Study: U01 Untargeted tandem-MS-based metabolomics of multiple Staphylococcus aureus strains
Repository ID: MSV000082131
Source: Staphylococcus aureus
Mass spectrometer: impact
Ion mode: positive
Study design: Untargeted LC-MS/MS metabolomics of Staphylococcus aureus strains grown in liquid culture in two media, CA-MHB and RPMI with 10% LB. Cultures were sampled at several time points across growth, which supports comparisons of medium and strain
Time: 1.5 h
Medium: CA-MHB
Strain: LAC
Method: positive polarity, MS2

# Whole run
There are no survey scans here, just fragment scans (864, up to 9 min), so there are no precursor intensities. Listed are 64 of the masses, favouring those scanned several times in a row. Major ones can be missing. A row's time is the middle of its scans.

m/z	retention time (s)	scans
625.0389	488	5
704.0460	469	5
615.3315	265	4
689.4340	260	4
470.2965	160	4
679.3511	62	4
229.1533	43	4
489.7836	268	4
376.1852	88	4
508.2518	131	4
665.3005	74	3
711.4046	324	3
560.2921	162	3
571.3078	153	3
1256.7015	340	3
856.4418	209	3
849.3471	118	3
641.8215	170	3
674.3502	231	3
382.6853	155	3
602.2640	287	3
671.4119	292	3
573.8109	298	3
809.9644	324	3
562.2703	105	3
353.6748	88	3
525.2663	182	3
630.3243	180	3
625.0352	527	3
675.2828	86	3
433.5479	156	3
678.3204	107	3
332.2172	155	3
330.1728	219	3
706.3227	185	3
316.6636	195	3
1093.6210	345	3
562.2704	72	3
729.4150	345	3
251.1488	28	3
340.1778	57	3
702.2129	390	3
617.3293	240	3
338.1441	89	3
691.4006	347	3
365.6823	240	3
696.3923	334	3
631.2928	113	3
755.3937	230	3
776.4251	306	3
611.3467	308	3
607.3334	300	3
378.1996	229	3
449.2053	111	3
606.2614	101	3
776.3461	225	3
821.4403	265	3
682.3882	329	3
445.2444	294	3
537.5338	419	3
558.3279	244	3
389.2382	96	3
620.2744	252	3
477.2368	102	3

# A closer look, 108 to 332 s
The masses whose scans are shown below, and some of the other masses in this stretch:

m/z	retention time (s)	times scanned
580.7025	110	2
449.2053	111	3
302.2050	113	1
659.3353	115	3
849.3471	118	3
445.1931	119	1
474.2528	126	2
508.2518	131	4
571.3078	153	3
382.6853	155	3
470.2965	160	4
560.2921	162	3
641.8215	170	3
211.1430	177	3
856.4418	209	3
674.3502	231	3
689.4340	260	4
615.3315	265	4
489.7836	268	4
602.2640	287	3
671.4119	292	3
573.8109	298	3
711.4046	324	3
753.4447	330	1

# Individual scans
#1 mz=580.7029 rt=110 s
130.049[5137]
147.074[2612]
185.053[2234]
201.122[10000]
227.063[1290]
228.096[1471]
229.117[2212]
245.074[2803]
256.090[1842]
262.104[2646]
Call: By mass alone: 147.074 C5H11N2O3+, 130.049 C5H8NO3+.

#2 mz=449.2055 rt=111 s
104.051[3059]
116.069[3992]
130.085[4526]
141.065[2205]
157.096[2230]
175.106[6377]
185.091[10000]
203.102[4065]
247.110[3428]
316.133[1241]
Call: Fragments: 185.091 C8H13N2O3+, 175.106 C7H15N2O3+. Tentatively CSCCC(NC(=O)C(NC(=O)C(N)C(C)O)C(C)O)C(=O)N1CCCC1C(=O)O or a related isomer (C18H32N4O7S, [M+H]+). Class: Carboxylic acids and derivatives.

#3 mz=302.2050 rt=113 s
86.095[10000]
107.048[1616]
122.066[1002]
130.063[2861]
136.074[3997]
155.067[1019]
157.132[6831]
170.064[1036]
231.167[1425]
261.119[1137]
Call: C14H28N3O4+; most likely C14H27N3O4 as [M+H]+. No structure assigned. A better scan would help confirm this.

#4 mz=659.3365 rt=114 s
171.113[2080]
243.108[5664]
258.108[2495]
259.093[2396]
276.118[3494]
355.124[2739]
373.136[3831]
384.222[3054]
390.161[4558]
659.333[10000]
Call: Peaks explained: 373.136 C14H21N4O8+, 171.113 C8H15N2O2+. C27H47N8O11+; most likely C27H46N8O11 as [M+H]+. No structure assigned.
Ranked candidates for C27H46N8O11 [M+H]+:
  CCC(C)C(N)C(=O)NCC(=O)NC(C(=O)NC(CC(N)=O)C(=O)NC(CCC(N)=O)C(=O)NC(CCC(=O)O)C(=O)O)C(C)C (in silico): 16%
  something else: 84%

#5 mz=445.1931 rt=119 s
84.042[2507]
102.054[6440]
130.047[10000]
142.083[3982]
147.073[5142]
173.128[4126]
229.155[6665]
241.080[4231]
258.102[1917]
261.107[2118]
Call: By mass alone: 102.054 C4H8NO2+.

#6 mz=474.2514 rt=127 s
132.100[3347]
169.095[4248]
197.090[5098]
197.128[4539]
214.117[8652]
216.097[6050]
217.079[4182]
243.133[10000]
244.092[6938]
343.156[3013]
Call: C20H36N5O8+; most likely C20H35N5O8 as [M+H]+. No structure assigned. A better scan would help confirm this.
Ranked candidates for C20H35N5O8 [M+H]+:
  CC(C)CC(NC(=O)C(CCC(=O)O)NC(=O)C(CC(N)=O)NC(=O)C(N)C(C)C)C(=O)O (in silico): 9%
  CCC(C)C(NC(=O)C(CCC(=O)O)NC(=O)C(CC(N)=O)NC(=O)C(N)C(C)C)C(=O)O (in silico): 3%
  something else: 88%

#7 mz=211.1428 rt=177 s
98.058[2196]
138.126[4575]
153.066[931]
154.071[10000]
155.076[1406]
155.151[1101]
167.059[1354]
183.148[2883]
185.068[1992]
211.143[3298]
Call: Ion formula C11H19N2O2+; adduct and structure open. A better scan would help confirm this. Much of the strong signal is not assigned to this ion.

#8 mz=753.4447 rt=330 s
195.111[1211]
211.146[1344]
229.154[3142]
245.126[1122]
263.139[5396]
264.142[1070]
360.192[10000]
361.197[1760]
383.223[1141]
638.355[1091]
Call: Best ion formula, uncertain: C35H61N8O10+. This spectrum alone may not be enough to confirm it.

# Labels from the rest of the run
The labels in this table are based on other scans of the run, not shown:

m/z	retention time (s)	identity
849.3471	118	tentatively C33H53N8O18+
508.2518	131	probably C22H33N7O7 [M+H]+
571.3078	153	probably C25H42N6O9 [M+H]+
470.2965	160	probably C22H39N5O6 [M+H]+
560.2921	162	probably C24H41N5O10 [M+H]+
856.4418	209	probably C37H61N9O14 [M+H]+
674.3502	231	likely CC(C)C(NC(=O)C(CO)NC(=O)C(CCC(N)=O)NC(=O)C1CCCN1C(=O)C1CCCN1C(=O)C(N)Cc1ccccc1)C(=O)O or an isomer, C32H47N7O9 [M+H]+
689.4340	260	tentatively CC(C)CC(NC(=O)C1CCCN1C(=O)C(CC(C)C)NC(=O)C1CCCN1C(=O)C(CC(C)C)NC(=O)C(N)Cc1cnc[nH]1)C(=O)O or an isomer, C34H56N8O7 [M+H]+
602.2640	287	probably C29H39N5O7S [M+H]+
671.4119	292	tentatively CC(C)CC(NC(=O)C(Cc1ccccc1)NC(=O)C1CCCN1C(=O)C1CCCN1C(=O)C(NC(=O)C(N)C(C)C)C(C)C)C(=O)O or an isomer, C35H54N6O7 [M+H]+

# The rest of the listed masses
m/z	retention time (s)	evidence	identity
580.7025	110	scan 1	not assigned
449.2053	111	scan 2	tentatively CSCCC(NC(=O)C(NC(=O)C(N)C(C)O)C(C)O)C(=O)N1CCCC1C(=O)O or an isomer, C18H32N4O7S [M+H]+
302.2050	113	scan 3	probably C14H27N3O4 [M+H]+
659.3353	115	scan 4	probably C27H46N8O11 [M+H]+
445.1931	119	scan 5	not assigned
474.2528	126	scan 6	probably C20H35N5O8 [M+H]+
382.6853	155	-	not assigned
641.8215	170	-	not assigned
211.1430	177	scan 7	probably C11H19N2O2+ (the spectrum may be mixed)
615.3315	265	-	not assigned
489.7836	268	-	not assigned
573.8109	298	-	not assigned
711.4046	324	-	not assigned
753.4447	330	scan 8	tentatively C35H61N8O10+